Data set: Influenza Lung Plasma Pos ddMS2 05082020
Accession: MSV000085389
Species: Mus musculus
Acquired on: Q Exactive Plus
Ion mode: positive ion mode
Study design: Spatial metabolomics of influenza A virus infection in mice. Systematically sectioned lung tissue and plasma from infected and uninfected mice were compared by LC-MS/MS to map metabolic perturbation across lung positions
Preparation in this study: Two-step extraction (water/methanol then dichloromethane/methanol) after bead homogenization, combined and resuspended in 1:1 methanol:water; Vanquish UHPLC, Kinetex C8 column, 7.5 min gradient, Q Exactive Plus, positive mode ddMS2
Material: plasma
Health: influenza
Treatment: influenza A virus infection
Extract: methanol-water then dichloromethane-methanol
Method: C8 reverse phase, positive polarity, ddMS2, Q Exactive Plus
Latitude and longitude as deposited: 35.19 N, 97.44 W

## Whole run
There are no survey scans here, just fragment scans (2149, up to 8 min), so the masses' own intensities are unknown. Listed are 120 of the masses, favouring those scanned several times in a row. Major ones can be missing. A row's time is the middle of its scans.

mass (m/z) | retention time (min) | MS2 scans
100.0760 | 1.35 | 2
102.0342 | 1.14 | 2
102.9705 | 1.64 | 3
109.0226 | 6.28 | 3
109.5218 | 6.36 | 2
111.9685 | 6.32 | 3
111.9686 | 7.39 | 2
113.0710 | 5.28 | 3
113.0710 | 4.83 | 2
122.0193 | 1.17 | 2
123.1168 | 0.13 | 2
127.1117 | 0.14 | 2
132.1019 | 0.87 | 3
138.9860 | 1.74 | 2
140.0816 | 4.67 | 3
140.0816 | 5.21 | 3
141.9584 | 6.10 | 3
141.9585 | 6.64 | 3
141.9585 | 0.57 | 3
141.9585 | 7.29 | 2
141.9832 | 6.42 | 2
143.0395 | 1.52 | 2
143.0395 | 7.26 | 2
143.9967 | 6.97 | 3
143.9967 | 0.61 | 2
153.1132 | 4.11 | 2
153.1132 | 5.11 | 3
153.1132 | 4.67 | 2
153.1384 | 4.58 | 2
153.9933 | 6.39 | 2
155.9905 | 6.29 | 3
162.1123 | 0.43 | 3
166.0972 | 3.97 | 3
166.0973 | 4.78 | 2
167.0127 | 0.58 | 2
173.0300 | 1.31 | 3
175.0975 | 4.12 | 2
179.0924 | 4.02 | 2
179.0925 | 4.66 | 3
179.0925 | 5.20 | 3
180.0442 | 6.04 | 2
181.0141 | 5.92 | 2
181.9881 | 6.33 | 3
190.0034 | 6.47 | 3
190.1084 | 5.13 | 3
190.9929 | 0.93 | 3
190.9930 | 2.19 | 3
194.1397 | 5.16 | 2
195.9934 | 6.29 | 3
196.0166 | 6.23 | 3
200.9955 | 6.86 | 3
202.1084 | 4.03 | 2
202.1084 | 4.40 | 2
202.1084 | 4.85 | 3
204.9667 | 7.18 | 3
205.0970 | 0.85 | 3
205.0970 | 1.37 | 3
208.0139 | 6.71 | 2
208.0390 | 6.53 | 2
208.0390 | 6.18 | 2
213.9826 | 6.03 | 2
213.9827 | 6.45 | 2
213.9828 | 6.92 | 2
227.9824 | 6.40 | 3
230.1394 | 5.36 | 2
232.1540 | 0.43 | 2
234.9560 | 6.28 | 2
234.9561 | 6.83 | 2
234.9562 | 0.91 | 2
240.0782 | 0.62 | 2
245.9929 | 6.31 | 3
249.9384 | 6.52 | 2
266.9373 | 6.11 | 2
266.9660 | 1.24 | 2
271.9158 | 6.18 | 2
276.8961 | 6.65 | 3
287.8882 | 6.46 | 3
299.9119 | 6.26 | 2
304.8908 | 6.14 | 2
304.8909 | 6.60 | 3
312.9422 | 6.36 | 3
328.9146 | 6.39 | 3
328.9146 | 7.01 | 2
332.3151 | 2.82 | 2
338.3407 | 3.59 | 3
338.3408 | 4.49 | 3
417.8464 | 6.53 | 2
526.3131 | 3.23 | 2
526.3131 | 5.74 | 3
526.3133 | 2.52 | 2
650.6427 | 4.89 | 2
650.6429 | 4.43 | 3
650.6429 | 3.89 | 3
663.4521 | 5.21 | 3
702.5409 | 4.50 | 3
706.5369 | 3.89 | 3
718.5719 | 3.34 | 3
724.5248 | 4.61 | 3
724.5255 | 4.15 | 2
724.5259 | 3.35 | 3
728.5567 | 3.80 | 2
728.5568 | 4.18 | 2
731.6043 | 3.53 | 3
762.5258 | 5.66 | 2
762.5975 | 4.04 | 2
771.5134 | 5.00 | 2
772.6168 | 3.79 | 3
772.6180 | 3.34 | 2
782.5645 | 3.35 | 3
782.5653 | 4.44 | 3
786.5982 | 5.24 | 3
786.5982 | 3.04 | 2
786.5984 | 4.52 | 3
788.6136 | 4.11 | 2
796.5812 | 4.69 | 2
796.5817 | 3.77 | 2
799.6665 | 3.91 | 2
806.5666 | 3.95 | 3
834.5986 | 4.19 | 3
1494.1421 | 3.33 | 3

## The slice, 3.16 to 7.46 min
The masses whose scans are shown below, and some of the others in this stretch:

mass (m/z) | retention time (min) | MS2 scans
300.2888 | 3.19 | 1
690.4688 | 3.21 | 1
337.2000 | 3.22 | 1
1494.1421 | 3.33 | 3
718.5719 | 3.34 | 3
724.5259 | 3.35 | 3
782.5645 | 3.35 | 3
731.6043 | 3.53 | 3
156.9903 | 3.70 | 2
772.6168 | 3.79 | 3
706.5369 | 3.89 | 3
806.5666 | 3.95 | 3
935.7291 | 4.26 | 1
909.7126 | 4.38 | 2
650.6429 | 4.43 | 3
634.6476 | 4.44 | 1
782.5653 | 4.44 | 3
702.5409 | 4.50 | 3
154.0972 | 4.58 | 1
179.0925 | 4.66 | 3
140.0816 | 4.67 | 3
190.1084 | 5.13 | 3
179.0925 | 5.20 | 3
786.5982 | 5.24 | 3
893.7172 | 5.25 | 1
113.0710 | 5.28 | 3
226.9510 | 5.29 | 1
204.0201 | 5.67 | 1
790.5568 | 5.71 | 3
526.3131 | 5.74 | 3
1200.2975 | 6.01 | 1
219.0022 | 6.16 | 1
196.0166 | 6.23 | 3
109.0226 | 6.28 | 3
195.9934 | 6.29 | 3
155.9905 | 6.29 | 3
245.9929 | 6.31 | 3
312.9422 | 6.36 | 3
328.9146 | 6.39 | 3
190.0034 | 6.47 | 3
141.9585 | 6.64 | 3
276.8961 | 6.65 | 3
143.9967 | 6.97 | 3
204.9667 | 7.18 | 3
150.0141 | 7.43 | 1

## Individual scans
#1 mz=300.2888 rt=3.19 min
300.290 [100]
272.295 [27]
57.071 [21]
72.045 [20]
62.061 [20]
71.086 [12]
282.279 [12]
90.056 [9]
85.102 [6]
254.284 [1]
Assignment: NAE 16:0, C18H37NO2, [M+H]+; N-acylethanolamine by its class-specific fragments. Branching and the place of the chain on the backbone are not determined.
Peak assignments: 57.071 C4H9+; 62.061 C2H8NO+; 71.086 C5H11+; 72.045 C3H6NO+; 85.102 C6H13+; 90.056 C3H8NO2+; 254.284 C17H36N+; 272.295 C17H38NO+; 300.290 C18H38NO2+ precursor

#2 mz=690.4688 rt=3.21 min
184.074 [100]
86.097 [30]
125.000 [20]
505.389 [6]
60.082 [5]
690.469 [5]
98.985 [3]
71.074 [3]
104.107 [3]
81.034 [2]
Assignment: Best ion formula, uncertain: C36H69NO9P+. Another ion of the same compound would help confirm this. Estimated probability 0.90.
Peak assignments: 60.082 C3H10N+; 86.097 C5H12N+; 125.000 C2H6O4P+; 184.074 C5H15NO4P+; 505.389 C31H53O5+; 690.469 C36H69NO9P+ precursor

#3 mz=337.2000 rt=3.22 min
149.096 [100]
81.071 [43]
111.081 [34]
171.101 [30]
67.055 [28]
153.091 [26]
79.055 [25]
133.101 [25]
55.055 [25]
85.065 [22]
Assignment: C19H29O5+; most likely C19H28O5 as [M+H]+. No structure assigned. Estimated probability 0.93.
Peak assignments: 55.055 C4H7+; 67.055 C5H7+; 79.055 C6H7+; 81.071 C6H9+; 85.065 C5H9O+; 111.081 C7H11O+; 133.101 C10H13+; 149.096 C10H13O+; 153.091 C9H13O2+; 171.101 C9H15O3+

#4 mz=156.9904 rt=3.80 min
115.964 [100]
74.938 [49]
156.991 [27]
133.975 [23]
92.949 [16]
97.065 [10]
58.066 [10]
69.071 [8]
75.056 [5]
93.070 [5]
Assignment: Reads as inorganic or metal-containing ion. Estimated probability 0.80.

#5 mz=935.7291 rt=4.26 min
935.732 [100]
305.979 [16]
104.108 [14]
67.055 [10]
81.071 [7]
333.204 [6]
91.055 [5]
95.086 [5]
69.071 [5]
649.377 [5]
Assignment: Best ion formula, uncertain: C57H100NaO8+.

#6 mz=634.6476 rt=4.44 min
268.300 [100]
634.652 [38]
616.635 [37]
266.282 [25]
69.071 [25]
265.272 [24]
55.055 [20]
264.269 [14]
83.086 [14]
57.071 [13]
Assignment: C42H84NO2+; most likely C42H83NO2 as [M+H]+. No structure assigned. Estimated probability 0.88.
Peak assignments: 55.055 C4H7+; 57.071 C4H9+; 69.071 C5H9+; 83.086 C6H11+; 264.269 C18H34N+; 268.300 C18H38N+; 634.652 C42H84NO2+ precursor

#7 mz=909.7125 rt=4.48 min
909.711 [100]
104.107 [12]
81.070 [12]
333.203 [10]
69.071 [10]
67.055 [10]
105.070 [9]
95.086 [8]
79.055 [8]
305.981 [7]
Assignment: Fragments with one fitting formula: 105.070 C8H9+, 104.107 C5H14NO+, 95.086 C7H11+, 81.070 C6H9+, 79.055 C6H7+, 69.071 C5H9+, 67.055 C5H7+. Commonly read as 104.107 (choline), though other structures fit.

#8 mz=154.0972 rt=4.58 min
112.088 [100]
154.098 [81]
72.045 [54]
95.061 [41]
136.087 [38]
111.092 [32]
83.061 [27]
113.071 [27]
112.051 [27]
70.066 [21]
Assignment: [M+H]+ of C7H11N3O; best candidate, uncertain: N-Acetylhistamine, CC(=O)NCCc1c[nH]cn1. Estimated probability 0.63.
Peak assignments: 70.066 C4H8N+; 72.045 C3H6NO+; 83.061 C4H7N2+; 95.061 C5H7N2+; 111.092 C6H11N2+; 112.051 C4H6N3O+; 112.088 C5H10N3+; 113.071 C5H9N2O+; 136.087 C7H10N3+; 154.098 C7H12N3O+ precursor
Chance of each structure for C7H11N3O [M+H]+: N-Acetylhistamine, CC(=O)NCCc1c[nH]cn1, p=0.63; something else, p=0.37

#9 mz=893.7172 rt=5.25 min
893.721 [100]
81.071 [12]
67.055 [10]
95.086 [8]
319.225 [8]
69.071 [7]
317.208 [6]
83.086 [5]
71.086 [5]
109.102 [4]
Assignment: Best ion formula, uncertain: C55H98NaO7+.
Peak assignments: 67.055 C5H7+; 69.071 C5H9+; 71.086 C5H11+; 81.071 C6H9+; 83.086 C6H11+; 95.086 C7H11+; 109.102 C8H13+; 319.225 C18H32NaO3+; 893.721 C55H98NaO7+ precursor

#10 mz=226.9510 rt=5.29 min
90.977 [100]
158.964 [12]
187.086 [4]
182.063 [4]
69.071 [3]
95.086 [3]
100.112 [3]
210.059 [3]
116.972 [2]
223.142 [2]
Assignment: Reads as salt cluster ion. Estimated probability 0.97.

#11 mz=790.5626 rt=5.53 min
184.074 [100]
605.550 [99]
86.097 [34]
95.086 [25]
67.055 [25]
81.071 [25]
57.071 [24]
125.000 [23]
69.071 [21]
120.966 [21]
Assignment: Fragments with one fitting formula: 95.086 C7H11+, 86.097 C5H12N+, 81.071 C6H9+, 69.071 C5H9+, 67.055 C5H7+, 57.071 C4H9+.

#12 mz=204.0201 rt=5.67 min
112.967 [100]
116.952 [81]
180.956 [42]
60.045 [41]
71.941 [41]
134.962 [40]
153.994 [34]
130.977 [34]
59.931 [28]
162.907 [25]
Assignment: Reads as inorganic or metal-containing ion. Estimated probability 0.80.

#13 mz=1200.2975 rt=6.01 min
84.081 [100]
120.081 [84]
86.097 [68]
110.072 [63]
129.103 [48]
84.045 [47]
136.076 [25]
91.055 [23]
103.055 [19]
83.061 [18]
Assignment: Fragments with one fitting formula: 136.076 C8H10NO+, 129.103 C6H13N2O+, 120.081 C8H10N+, 110.072 C5H8N3+, 103.055 C8H7+, 91.055 C7H7+, 86.097 C5H12N+, 84.081 C5H10N+, 84.045 C4H6NO+, 83.061 C4H7N2+. Commonly read as 136.076 (tyrosine immonium), 120.081 (phenylalanine immonium), 110.072 (histidine immonium), though other structures fit.

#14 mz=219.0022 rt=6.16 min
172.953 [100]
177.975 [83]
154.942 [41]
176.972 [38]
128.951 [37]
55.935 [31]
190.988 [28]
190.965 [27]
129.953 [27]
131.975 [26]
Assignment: Reads as inorganic or metal-containing ion. Estimated probability 0.80.

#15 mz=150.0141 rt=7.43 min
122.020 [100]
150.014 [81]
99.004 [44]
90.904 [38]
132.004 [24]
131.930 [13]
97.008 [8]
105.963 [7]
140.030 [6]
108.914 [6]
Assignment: Precursor loses H2O to 132.004, CO to 122.020.

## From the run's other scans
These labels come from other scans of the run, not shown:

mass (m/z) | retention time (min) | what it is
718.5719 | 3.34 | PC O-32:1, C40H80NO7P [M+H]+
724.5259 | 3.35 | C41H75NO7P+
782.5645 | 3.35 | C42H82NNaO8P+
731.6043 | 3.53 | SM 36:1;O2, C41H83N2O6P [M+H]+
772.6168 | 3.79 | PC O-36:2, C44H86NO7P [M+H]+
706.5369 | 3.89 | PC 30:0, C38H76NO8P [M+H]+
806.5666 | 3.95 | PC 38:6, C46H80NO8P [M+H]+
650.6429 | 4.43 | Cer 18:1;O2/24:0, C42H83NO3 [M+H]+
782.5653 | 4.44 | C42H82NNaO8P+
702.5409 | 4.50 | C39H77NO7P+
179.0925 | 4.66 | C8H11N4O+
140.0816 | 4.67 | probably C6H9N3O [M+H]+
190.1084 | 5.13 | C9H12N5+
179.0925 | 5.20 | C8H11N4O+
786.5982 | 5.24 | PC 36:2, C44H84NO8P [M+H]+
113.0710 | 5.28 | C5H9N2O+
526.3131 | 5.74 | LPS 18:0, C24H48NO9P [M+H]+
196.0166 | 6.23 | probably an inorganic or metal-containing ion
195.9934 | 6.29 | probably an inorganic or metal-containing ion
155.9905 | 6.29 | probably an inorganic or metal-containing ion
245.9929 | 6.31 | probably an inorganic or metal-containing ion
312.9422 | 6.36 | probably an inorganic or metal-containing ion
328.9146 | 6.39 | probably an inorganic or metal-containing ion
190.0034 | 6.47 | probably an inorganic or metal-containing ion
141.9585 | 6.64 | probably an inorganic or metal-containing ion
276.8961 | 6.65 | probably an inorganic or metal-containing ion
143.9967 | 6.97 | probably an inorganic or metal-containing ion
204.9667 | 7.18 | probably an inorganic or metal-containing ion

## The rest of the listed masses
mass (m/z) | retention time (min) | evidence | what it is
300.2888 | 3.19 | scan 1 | NAE 16:0, C18H37NO2 [M+H]+
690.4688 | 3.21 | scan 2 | tentatively C36H69NO9P+
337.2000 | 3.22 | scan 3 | probably C19H28O5 [M+H]+
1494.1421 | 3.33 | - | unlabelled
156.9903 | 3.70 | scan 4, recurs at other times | probably an inorganic or metal-containing ion (perhaps background, or a peak's tail)
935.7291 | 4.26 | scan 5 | tentatively C57H100NaO8+
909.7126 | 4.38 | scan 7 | unlabelled
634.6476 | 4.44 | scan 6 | probably C42H83NO2 [M+H]+
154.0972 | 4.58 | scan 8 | tentatively N-Acetylhistamine, C7H11N3O [M+H]+
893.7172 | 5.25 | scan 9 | tentatively C55H98NaO7+
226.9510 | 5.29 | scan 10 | probably a salt cluster ion
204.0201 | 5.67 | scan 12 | probably an inorganic or metal-containing ion
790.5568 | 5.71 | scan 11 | unlabelled
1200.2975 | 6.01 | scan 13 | unlabelled
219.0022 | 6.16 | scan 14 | probably an inorganic or metal-containing ion
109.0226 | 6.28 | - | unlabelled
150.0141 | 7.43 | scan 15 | unlabelled